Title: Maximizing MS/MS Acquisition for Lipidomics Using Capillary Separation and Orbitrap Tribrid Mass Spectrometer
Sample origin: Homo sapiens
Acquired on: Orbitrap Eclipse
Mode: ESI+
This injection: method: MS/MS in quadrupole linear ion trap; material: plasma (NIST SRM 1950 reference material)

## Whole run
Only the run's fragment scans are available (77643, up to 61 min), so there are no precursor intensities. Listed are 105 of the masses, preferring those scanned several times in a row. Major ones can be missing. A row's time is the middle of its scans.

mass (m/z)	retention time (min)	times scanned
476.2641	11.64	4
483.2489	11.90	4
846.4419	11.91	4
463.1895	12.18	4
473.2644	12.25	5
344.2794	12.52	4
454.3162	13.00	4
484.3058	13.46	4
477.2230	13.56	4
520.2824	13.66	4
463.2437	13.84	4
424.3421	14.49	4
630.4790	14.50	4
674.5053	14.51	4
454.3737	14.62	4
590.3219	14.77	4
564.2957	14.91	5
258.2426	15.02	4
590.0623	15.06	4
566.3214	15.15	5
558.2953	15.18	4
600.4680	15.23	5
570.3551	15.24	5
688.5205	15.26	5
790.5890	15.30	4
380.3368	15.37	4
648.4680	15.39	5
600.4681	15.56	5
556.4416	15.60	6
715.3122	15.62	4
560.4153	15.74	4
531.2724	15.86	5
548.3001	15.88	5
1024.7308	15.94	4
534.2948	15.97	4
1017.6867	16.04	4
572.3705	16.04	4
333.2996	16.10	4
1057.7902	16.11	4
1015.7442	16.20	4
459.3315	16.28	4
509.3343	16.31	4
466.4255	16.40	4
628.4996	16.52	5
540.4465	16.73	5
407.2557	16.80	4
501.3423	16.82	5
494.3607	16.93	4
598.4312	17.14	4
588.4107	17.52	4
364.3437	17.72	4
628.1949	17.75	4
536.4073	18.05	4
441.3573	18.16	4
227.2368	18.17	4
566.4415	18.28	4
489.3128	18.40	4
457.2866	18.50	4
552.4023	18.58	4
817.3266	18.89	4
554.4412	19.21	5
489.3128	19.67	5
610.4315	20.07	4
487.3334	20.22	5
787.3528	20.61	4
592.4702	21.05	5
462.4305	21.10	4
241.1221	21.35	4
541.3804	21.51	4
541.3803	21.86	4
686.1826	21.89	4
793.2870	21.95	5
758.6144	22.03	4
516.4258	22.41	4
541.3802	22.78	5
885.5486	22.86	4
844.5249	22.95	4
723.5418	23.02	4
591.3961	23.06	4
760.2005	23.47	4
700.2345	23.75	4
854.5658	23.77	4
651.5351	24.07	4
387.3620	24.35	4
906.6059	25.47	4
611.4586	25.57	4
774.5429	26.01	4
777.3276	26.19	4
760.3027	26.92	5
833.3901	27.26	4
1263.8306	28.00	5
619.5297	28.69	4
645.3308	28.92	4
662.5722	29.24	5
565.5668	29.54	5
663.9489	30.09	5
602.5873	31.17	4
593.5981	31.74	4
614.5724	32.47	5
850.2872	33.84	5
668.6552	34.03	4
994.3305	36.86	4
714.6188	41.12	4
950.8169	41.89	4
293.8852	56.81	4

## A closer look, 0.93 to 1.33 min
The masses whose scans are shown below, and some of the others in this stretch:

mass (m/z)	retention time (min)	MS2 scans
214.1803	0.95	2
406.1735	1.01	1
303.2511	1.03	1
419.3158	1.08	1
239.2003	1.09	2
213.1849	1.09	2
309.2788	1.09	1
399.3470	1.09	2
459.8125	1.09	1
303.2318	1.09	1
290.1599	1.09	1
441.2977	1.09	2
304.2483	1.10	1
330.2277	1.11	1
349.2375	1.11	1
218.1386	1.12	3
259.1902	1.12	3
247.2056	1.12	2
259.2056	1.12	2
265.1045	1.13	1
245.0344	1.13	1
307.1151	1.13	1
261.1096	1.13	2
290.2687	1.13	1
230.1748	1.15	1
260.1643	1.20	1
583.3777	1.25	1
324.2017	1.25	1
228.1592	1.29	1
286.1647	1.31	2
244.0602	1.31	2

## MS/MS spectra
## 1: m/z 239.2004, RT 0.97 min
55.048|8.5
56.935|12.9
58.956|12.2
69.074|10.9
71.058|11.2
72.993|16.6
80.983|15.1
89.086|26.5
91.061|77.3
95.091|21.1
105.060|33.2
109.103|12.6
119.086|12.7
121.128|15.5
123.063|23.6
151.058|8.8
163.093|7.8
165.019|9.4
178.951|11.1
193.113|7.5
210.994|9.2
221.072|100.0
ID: Tentative composition C15H27O2+. Much of the strong signal is not assigned to this ion.

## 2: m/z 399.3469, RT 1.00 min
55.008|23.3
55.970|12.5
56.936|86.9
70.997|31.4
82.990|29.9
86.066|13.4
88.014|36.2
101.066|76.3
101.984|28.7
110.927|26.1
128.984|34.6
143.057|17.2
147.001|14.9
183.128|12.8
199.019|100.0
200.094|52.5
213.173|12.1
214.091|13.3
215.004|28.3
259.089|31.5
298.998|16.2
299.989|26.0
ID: Tentative composition C24H47O4+. This scan alone may not settle the call. Much of the strong signal is not assigned to this ion.

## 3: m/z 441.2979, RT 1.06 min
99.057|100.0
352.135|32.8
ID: Tentative composition C26H42NaO4+. This scan alone may not settle the call. Much of the strong signal is not assigned to this ion.

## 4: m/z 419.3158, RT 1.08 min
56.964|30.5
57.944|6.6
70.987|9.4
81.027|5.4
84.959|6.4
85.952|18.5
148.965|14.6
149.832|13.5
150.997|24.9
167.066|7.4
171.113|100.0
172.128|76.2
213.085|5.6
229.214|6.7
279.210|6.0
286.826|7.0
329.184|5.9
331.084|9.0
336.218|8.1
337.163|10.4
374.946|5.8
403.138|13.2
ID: Tentative composition C26H43O4+. This ion alone may not settle the call. Much of the strong signal is not assigned to this ion.

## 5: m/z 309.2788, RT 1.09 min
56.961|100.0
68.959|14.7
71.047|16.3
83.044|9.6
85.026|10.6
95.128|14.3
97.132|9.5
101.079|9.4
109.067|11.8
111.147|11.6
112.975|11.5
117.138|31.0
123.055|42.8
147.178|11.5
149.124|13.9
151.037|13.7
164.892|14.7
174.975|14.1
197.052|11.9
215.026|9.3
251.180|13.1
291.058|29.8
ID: No annotation.

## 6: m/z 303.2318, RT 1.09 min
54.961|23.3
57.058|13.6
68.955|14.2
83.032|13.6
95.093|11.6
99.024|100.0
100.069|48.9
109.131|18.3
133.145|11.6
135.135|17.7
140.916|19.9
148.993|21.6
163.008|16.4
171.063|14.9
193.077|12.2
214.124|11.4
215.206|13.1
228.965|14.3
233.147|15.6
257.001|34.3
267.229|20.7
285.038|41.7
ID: Tentative composition C20H31O2+. Much of the strong signal is not assigned to this ion.

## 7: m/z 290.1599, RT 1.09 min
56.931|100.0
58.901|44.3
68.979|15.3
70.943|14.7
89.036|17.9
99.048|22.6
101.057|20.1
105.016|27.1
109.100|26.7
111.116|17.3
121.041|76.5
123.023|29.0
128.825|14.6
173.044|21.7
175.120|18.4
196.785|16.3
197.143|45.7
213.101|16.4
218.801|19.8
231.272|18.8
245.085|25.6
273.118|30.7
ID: No annotation.

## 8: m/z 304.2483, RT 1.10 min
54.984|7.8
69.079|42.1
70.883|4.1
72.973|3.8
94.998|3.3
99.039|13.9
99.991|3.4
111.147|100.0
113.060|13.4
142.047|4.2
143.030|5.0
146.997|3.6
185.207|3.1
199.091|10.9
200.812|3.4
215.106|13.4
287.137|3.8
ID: Tentative composition C16H34NO4+. This ion alone may not settle the call. Much of the strong signal is not assigned to this ion.

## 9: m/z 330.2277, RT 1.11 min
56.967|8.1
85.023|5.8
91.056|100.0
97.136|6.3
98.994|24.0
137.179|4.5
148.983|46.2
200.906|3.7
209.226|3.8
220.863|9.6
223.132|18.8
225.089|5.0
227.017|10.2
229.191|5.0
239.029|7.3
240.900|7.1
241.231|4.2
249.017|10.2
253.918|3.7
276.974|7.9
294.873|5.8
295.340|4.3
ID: Tentative composition C17H32NO5+. Much of the strong signal is not assigned to this ion.

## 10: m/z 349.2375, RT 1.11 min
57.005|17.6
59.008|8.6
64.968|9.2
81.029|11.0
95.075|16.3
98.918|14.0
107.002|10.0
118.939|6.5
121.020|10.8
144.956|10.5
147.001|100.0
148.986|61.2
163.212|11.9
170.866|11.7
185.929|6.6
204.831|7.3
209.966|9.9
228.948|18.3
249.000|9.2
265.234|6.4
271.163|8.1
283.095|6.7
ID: The ion is C21H33O4+. This scan alone may not settle the call. Much of the strong signal is not assigned to this ion.

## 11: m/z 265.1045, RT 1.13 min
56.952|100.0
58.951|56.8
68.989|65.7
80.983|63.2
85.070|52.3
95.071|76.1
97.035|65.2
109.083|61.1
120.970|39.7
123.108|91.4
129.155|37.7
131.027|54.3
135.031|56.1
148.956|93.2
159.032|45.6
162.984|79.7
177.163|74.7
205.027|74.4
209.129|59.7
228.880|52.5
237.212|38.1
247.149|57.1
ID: Tentative composition C12H18NaO5+. This ion alone may not settle the call. Much of the strong signal is not assigned to this ion.

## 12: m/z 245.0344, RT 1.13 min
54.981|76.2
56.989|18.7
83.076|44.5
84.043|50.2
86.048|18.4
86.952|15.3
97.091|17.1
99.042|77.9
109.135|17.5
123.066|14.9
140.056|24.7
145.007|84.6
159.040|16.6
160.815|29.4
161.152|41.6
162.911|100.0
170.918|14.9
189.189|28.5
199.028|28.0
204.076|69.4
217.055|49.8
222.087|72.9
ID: Precursor loses CH2O2 to 199.028.

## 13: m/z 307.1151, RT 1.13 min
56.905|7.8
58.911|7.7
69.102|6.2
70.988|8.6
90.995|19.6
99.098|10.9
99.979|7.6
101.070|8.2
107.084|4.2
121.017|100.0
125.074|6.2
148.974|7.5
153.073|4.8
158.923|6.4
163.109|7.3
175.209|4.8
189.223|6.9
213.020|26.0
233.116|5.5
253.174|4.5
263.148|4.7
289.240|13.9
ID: Tentative composition C14H20NaO6+. This ion alone may not settle the call. Much of the strong signal is not assigned to this ion.

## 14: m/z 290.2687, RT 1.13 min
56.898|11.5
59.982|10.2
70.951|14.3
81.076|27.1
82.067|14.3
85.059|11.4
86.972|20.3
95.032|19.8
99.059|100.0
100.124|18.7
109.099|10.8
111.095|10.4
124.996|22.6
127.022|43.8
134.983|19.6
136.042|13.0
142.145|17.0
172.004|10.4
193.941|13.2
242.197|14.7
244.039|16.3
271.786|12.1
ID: No confident match or formula.

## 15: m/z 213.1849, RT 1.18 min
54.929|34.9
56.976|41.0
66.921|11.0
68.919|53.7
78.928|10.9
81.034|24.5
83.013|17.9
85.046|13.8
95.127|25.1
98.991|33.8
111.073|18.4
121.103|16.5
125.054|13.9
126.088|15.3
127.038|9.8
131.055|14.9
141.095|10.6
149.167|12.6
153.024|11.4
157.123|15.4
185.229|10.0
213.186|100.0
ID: Precursor loses C4H8 to 157.123.

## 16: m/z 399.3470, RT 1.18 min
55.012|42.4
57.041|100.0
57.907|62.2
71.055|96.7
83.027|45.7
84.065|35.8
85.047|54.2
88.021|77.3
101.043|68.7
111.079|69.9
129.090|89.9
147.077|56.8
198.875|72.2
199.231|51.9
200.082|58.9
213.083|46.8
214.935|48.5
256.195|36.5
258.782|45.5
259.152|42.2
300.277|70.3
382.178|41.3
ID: Tentative composition C24H47O4+. Much of the strong signal is not assigned to this ion.

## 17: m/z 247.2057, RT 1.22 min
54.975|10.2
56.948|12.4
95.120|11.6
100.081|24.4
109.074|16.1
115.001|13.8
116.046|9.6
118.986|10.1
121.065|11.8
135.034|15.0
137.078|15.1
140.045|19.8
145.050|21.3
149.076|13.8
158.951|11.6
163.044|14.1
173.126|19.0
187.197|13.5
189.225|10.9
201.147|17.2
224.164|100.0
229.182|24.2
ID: Not annotated.

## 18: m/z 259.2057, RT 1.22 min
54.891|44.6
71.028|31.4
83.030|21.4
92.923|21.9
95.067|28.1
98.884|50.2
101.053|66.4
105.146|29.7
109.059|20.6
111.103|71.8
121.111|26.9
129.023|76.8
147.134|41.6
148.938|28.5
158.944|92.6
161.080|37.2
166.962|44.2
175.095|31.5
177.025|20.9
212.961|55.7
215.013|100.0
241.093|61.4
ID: Tentative composition C18H27O+. Much of the strong signal is not assigned to this ion.

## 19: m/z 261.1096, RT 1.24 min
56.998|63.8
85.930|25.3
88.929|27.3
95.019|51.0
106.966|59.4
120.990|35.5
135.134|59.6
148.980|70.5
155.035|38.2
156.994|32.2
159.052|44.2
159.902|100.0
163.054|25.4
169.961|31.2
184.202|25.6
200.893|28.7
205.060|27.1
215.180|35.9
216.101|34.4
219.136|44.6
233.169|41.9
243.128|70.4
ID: Tentative composition C13H18NaO4+. This spectrum alone may not be enough to confirm it. Much of the strong signal is not assigned to this ion.

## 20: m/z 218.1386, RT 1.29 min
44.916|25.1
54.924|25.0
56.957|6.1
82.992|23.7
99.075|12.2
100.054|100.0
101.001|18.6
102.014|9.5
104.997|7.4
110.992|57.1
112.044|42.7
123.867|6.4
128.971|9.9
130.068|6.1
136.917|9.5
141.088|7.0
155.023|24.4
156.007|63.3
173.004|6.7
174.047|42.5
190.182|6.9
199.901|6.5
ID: Tentative composition C10H20NO4+. Much of the strong signal is not assigned to this ion.

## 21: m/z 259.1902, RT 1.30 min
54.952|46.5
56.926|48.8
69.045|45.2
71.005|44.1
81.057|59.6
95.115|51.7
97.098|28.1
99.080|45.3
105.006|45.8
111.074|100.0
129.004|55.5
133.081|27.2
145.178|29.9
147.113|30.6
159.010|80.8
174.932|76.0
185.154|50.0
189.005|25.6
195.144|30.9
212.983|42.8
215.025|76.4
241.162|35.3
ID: Tentative composition C14H27O4+. Much of the strong signal is not assigned to this ion.

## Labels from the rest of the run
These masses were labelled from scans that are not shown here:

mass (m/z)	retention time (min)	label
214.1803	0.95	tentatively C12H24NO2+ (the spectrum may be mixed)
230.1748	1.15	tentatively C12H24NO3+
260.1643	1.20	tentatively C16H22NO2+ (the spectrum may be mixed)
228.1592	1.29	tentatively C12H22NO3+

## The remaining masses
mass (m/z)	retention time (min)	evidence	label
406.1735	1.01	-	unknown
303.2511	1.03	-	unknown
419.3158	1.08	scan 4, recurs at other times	tentatively C26H43O4+ (the spectrum may be mixed) (perhaps background, or a peak's tail)
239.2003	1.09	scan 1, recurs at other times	tentatively C15H27O2+ (the spectrum may be mixed) (perhaps background, or a peak's tail)
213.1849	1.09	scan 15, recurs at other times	unknown (perhaps background, or a peak's tail)
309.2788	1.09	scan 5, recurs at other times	unknown (perhaps background, or a peak's tail)
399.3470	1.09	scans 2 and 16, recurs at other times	tentatively C24H47O4+ (the spectrum may be mixed) (perhaps background, or a peak's tail)
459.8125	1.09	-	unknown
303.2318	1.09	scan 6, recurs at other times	tentatively C20H31O2+ (the spectrum may be mixed) (perhaps background, or a peak's tail)
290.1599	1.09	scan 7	unknown
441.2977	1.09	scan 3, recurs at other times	tentatively C26H42NaO4+ (the spectrum may be mixed) (perhaps background, or a peak's tail)
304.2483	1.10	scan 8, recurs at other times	tentatively C16H34NO4+ (the spectrum may be mixed) (perhaps background, or a peak's tail)
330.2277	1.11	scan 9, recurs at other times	tentatively C17H32NO5+ (the spectrum may be mixed) (perhaps background, or a peak's tail)
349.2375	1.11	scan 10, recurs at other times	probably C21H33O4+ (the spectrum may be mixed) (perhaps background, or a peak's tail)
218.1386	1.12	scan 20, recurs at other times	tentatively C10H20NO4+ (the spectrum may be mixed) (perhaps background, or a peak's tail)
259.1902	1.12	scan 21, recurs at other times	tentatively C14H27O4+ (the spectrum may be mixed) (perhaps background, or a peak's tail)
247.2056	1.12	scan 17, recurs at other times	unknown (perhaps background, or a peak's tail)
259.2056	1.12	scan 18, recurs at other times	tentatively C18H27O+ (the spectrum may be mixed) (perhaps background, or a peak's tail)
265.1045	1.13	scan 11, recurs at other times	tentatively C12H18NaO5+ (the spectrum may be mixed) (perhaps background, or a peak's tail)
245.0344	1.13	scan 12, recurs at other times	unknown (perhaps background, or a peak's tail)
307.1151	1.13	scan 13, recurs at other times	tentatively C14H20NaO6+ (the spectrum may be mixed) (perhaps background, or a peak's tail)
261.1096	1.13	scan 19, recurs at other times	tentatively C13H18NaO4+ (the spectrum may be mixed) (perhaps background, or a peak's tail)
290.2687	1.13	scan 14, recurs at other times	unknown (perhaps background, or a peak's tail)
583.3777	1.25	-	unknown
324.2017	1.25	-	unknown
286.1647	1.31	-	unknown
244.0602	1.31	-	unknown